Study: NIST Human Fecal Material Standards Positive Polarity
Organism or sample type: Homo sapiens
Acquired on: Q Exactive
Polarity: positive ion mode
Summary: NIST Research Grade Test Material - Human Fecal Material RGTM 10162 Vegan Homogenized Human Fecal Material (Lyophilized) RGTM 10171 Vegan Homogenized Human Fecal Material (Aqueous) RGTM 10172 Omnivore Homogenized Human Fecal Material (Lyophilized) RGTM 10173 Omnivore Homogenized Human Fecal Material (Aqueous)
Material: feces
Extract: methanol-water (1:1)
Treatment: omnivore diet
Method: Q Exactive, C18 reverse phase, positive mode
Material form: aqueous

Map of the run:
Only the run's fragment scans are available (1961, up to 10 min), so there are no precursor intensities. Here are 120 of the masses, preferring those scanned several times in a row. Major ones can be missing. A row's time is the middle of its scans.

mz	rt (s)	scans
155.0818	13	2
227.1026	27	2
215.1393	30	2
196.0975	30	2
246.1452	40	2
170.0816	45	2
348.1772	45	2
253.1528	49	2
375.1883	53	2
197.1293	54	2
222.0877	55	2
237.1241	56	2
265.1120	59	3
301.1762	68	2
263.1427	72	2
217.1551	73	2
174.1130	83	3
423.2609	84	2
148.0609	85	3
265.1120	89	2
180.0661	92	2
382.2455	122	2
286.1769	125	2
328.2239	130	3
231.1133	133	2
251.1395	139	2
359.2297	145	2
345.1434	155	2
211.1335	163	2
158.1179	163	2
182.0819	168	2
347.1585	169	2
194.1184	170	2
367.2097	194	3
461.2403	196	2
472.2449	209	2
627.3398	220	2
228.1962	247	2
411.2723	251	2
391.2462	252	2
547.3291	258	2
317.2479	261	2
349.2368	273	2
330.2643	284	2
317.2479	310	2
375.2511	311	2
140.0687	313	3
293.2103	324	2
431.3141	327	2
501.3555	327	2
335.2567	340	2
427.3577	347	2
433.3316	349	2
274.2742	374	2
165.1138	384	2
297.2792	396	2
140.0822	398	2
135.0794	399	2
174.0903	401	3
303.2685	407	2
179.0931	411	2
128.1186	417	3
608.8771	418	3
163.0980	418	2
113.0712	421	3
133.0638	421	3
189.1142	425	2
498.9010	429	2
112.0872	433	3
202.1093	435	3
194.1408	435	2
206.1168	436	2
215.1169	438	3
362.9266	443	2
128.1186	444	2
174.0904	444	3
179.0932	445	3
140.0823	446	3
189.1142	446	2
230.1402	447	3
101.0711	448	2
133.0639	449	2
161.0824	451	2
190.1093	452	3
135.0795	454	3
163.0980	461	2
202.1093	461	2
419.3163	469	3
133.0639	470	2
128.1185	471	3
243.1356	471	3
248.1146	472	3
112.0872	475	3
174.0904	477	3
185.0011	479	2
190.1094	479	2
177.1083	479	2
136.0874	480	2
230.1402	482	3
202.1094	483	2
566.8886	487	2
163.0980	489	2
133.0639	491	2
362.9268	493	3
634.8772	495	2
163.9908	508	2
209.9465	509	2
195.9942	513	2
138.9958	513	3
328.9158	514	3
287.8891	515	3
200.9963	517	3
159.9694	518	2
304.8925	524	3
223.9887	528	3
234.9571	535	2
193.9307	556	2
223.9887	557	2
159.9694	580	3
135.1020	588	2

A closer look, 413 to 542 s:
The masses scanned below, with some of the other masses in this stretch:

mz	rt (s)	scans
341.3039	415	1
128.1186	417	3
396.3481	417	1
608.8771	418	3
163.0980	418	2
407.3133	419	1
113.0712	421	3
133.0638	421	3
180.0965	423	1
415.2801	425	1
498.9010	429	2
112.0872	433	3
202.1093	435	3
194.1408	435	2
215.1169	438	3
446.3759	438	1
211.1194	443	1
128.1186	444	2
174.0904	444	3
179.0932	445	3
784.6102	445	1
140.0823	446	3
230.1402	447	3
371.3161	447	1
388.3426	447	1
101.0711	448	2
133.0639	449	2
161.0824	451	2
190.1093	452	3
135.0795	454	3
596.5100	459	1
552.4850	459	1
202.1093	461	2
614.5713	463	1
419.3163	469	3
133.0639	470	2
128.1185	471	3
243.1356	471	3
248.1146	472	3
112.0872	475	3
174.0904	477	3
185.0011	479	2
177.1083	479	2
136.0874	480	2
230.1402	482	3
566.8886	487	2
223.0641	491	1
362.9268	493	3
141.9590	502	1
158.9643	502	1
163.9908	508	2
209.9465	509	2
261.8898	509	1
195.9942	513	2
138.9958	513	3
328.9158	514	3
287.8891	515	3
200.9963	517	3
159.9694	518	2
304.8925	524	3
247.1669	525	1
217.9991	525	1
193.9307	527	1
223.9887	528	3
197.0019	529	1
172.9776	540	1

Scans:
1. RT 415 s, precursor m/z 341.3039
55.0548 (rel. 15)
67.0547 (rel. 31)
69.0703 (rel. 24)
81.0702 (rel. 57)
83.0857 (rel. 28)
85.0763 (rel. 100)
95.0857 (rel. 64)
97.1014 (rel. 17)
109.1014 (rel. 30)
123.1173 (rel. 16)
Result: Assigned product ions: 109.1014 C8H13+, 95.0857 C7H11+, 83.0857 C6H11+, 81.0702 C6H9+, 69.0703 C5H9+, 67.0547 C5H7+. Ion formula probably C21H41O3+.

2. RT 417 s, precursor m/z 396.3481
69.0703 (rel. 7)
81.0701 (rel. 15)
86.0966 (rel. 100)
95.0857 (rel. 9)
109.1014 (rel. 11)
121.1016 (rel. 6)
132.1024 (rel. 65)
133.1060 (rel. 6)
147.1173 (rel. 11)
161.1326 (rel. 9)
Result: Assigned ions: 132.1024 C6H14NO2+, 86.0966 C5H12N+, 81.0701 C6H9+. Likely the lipid FA 18:1 amide of leucine (C24H45NO3, [M+H]+).

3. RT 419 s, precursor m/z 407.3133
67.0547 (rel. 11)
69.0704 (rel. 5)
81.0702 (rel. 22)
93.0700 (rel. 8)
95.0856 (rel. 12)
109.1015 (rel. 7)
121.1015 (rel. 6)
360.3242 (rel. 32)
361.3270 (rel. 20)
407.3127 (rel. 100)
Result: Low-mass fragments fit 109.1015 C8H13+, 95.0856 C7H11+, 93.0700 C7H9+, 81.0702 C6H9+, 67.0547 C5H7+. No confident formula. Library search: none.

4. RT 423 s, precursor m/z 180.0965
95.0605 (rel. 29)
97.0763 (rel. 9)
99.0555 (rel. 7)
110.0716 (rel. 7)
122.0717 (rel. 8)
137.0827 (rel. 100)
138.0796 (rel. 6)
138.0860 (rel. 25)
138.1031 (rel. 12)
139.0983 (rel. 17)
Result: Likely formula C8H10N4O ([M+H]+, ion C8H11N4O+). What was isolated is the M+1 isotope of that ion.

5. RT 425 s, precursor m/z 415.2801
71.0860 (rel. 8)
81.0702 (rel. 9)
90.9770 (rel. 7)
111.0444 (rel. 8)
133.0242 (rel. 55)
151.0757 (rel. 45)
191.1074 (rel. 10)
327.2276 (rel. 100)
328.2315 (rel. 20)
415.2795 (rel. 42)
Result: Low-mass fragments fit 111.0444 C6H7O2+, 81.0702 C6H9+, 71.0860 C5H11+. No confident formula. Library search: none.

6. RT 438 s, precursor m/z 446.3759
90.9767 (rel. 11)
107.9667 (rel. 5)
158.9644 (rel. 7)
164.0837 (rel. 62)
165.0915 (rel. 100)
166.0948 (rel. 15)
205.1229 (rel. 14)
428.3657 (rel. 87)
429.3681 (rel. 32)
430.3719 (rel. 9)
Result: Neutral losses: H2O to 428.3657. Candidate ion formulas, none certain: C27H48N3O2+ 0.65. Top candidate: [M+H]+ of C27H47N3O2. Assuming C27H48N3O2+: assigned product ions: 428.3657 C27H46N3O+, 205.1229 C13H17O2+, 165.0915 C10H13O2+. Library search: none.

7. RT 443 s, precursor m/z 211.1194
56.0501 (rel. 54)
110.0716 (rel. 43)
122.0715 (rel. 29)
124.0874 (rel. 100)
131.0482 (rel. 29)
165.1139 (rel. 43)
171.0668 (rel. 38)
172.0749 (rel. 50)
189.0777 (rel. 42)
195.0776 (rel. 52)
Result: Neutral losses: CH2O2 to 165.1139. Peaks explained: 124.0874 C6H10N3+, 56.0501 C3H6N+. Ion formula probably C9H15N4O2+.

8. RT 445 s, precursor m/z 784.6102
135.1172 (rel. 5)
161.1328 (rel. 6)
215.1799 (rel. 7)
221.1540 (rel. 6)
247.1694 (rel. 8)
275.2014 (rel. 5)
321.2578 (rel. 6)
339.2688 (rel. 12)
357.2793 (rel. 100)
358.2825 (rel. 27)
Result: Assigned product ions: 357.2793 C24H37O2+, 339.2688 C24H35O+, 321.2578 C24H33+, 247.1694 C16H23O2+, 221.1540 C14H21O2+, 215.1799 C16H23+. Ion formula probably C48H82NO7+.
Chance of each structure for C48H78O7 [M+NH4]+:
CC(CCC(=O)O)C1CCC2C3C(O)CC4CC(OC(=O)CCC(C)C5CCC6C7CCC8CC(O)CCC8(C)C7CC(O)C56C)CCC4(C)C3CCC12C, p=15%
CC(CCC(=O)OC1CCC2(C)C(C1)CC(O)C1C2CCC2(C)C(C(C)CCC(=O)O)CCC12)C1CCC2C3C(O)CC4CC(O)CCC4(C)C3CCC12C, p=12%
CC(CCC(=O)OC(=O)CCC(C)C1CCC2C3C(O)CC4CC(O)CCC4(C)C3CCC12C)C1CCC2C3C(O)CC4CC(O)CCC4(C)C3CCC12C, p=3%
none of these, p=70%

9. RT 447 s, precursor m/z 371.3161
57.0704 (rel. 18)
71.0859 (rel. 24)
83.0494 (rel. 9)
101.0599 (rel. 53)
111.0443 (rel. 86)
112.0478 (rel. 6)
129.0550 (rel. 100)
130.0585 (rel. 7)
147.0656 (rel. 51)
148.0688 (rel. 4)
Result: Assigned product ions: 147.0656 C6H11O4+, 129.0550 C6H9O3+, 111.0443 C6H7O2+, 101.0599 C5H9O2+, 71.0859 C5H11+, 57.0704 C4H9+. Level 2: Di(2-ethylhexyl) adipate | C22H42O4 | [M+H]+ | C(CCCC(=O)OCC(CC)CCCC)C(=O)OCC(CC)CCCC. Class: Fatty Acyls.

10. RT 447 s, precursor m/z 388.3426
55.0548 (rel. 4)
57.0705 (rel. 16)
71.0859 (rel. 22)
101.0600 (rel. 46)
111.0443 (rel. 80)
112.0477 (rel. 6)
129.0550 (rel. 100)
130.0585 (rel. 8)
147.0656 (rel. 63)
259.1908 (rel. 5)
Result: Appears at about the same time as scan 9, and the two masses fit one molecule, C22H42O4, as [M+H]+ there and [M+NH4]+ here. The ion is then C22H46NO4+.
Chance of each structure for C22H42O4 [M+NH4]+:
Di(2-ethylhexyl) adipate, CCCCC(CC)COC(=O)CCCCC(=O)OCC(CC)CCCC, p=22%
6-hexadecan-7-yloxy-6-oxohexanoic acid, CCCCCCCCCC(CCCCCC)OC(=O)CCCCC(=O)O, p=4%
dioctan-2-yl hexanedioate, CCCCCCC(C)OC(=O)CCCCC(=O)OC(C)CCCCCC, p=4%
none of these, p=70%

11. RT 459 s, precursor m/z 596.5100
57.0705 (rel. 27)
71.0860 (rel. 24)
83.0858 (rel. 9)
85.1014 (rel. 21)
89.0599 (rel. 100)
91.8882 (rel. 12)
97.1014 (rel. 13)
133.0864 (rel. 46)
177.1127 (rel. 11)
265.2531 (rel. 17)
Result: Fragment formulas: 85.1014 C6H13+, 71.0860 C5H11+, 57.0705 C4H9+. Likely formula C32H66O8 ([M+NH4]+, ion C32H70NO8+). Likely class: Organooxygen compounds.
Chance of each structure for C32H66O8 [M+NH4]+:
CCCCCCCCCCCCCCCCCCOCCOCCOCCOCCOCCOCCOCCO, p=49%
none of these, p=51%

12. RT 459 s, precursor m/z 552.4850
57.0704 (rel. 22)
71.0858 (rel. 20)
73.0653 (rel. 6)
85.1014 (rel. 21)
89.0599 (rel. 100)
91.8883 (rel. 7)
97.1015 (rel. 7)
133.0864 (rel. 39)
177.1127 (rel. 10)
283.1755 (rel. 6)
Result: Peaks explained: 283.1755 C12H27O7+, 97.1015 C7H13+, 85.1014 C6H13+, 73.0653 C4H9O+, 71.0858 C5H11+, 57.0704 C4H9+. Tentatively CCCCCCCCCCCCCCCCCCOCCOCCOCCOCCOCCOCCO or a related isomer (C30H62O7, [M+NH4]+). Likely class: Organooxygen compounds.

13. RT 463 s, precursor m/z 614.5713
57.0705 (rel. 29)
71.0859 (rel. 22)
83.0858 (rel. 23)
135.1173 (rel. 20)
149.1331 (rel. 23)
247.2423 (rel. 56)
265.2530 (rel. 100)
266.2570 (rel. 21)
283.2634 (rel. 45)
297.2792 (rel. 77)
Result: Fragments: 297.2792 C19H37O2+, 265.2530 C18H33O+. Tentatively (18-methoxy-18-oxooctadecan-7-yl) 12-hydroxyoctadecanoate, CCCCCCC(O)CCCCCCCCCCC(=O)OC(CCCCCC)CCCCCCCCCCC(=O)OC or a related isomer (C37H72O5, [M+NH4]+). Likely class: Fatty Acyls.
Chance of each structure for C37H72O5 [M+NH4]+:
(18-methoxy-18-oxooctadecan-7-yl) 12-hydroxyoctadecanoate, CCCCCCC(O)CCCCCCCCCCC(=O)OC(CCCCCC)CCCCCCCCCCC(=O)OC, p=20%
none of these, p=80%

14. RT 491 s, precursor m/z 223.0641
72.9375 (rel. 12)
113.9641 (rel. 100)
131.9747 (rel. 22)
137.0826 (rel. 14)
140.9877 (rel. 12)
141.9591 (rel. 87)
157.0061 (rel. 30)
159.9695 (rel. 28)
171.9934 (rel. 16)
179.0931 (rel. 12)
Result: Low-mass fragments fit 137.0826 C6H9N4+. No confident formula. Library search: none.

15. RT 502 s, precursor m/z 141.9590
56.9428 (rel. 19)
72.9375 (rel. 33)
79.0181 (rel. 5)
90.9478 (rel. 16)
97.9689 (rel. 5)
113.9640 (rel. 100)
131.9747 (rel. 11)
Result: Likely inorganic or metal-containing ion.

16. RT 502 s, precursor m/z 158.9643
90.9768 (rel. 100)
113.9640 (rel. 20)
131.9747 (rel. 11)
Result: Likely salt cluster ion.

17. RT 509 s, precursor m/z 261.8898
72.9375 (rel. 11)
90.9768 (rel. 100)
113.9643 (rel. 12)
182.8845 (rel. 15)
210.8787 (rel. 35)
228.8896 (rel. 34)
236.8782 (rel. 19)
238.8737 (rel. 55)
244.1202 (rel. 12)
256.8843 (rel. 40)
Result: Likely inorganic or metal-containing ion.

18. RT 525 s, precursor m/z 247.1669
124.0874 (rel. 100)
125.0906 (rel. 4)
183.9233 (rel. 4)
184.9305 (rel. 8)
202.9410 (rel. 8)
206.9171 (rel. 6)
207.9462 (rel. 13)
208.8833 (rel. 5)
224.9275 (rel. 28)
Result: Ion formula probably C12H19N6+. This ion alone may not settle the call.

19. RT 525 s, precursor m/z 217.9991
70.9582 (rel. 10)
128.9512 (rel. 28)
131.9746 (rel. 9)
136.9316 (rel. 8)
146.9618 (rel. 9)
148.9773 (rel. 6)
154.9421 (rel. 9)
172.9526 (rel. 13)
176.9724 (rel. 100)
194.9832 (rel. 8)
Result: Likely inorganic or metal-containing ion.

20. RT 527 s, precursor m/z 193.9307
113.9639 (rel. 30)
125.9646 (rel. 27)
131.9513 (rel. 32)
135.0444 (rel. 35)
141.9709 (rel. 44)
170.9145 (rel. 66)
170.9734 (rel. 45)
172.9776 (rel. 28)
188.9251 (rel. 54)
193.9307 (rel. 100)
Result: Likely inorganic or metal-containing ion.

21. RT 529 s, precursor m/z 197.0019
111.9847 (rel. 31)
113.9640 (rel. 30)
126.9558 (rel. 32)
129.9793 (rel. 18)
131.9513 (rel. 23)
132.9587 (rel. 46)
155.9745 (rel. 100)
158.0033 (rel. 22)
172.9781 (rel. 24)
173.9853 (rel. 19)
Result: Likely inorganic or metal-containing ion.

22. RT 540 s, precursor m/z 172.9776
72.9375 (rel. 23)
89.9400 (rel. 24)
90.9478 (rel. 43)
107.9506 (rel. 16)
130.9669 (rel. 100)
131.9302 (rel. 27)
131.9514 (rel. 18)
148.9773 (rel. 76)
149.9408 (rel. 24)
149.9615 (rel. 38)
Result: Likely inorganic or metal-containing ion.

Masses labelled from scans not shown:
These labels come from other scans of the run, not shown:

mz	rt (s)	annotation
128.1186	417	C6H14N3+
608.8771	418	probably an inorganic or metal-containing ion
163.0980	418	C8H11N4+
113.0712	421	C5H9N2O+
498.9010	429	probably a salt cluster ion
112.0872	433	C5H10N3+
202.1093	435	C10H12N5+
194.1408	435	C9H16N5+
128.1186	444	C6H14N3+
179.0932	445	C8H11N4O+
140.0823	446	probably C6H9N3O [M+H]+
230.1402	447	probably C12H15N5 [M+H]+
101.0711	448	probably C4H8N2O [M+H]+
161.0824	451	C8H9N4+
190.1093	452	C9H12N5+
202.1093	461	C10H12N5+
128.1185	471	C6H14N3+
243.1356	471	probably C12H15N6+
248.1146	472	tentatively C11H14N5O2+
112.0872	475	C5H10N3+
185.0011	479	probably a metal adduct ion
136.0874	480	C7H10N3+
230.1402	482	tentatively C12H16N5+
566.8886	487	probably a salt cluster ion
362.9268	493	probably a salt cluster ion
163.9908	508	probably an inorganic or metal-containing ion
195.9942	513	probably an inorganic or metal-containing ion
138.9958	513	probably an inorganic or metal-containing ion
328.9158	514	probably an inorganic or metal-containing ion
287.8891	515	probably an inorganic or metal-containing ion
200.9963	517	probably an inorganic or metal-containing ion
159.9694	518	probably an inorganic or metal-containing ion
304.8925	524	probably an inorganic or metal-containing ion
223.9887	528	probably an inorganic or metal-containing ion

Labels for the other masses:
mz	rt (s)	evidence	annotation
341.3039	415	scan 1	tentatively C21H41O3+
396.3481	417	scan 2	likely FA 18:1 amide of leucine, C24H45NO3 [M+H]+
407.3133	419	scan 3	unknown
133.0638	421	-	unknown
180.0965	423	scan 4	perhaps an isotope peak of C8H11N4O+
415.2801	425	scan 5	unknown
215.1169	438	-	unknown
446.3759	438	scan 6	unknown
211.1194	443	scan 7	tentatively C9H15N4O2+
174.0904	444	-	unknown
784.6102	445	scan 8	tentatively C48H82NO7+
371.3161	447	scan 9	putatively Di(2-ethylhexyl) adipate, C22H42O4 [M+H]+, usually a lab contaminant
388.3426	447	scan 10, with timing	probably [M+NH4]+ of the molecule that gives 371.3161 (putatively Di(2-ethylhexyl) adipate), usually a lab contaminant
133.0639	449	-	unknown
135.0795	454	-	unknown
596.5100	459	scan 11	probably C32H66O8 [M+NH4]+
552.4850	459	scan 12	tentatively CCCCCCCCCCCCCCCCCCOCCOCCOCCOCCOCCOCCO or an isomer, C30H62O7 [M+NH4]+, usually a lab contaminant
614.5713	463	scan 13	tentatively (18-methoxy-18-oxooctadecan-7-yl) 12-hydroxyoctadecanoate or an isomer, C37H72O5 [M+NH4]+
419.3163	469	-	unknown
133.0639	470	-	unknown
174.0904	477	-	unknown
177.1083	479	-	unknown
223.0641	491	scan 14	unknown
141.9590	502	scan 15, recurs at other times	probably an inorganic or metal-containing ion (perhaps background, or a peak's tail)
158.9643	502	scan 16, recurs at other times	probably a salt cluster ion (perhaps background, or a peak's tail)
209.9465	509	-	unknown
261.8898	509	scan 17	probably an inorganic or metal-containing ion
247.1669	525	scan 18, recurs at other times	tentatively C12H19N6+ (perhaps background, or a peak's tail)
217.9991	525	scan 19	probably an inorganic or metal-containing ion
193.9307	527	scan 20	probably an inorganic or metal-containing ion
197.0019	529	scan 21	probably an inorganic or metal-containing ion
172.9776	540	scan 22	probably an inorganic or metal-containing ion

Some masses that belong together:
- At 447 s, 2 masses probably come from one molecule, putatively Di(2-ethylhexyl) adipate (C22H42O4), usually a lab contaminant: 371.3161 [M+H]+ and 388.3426 [M+NH4]+.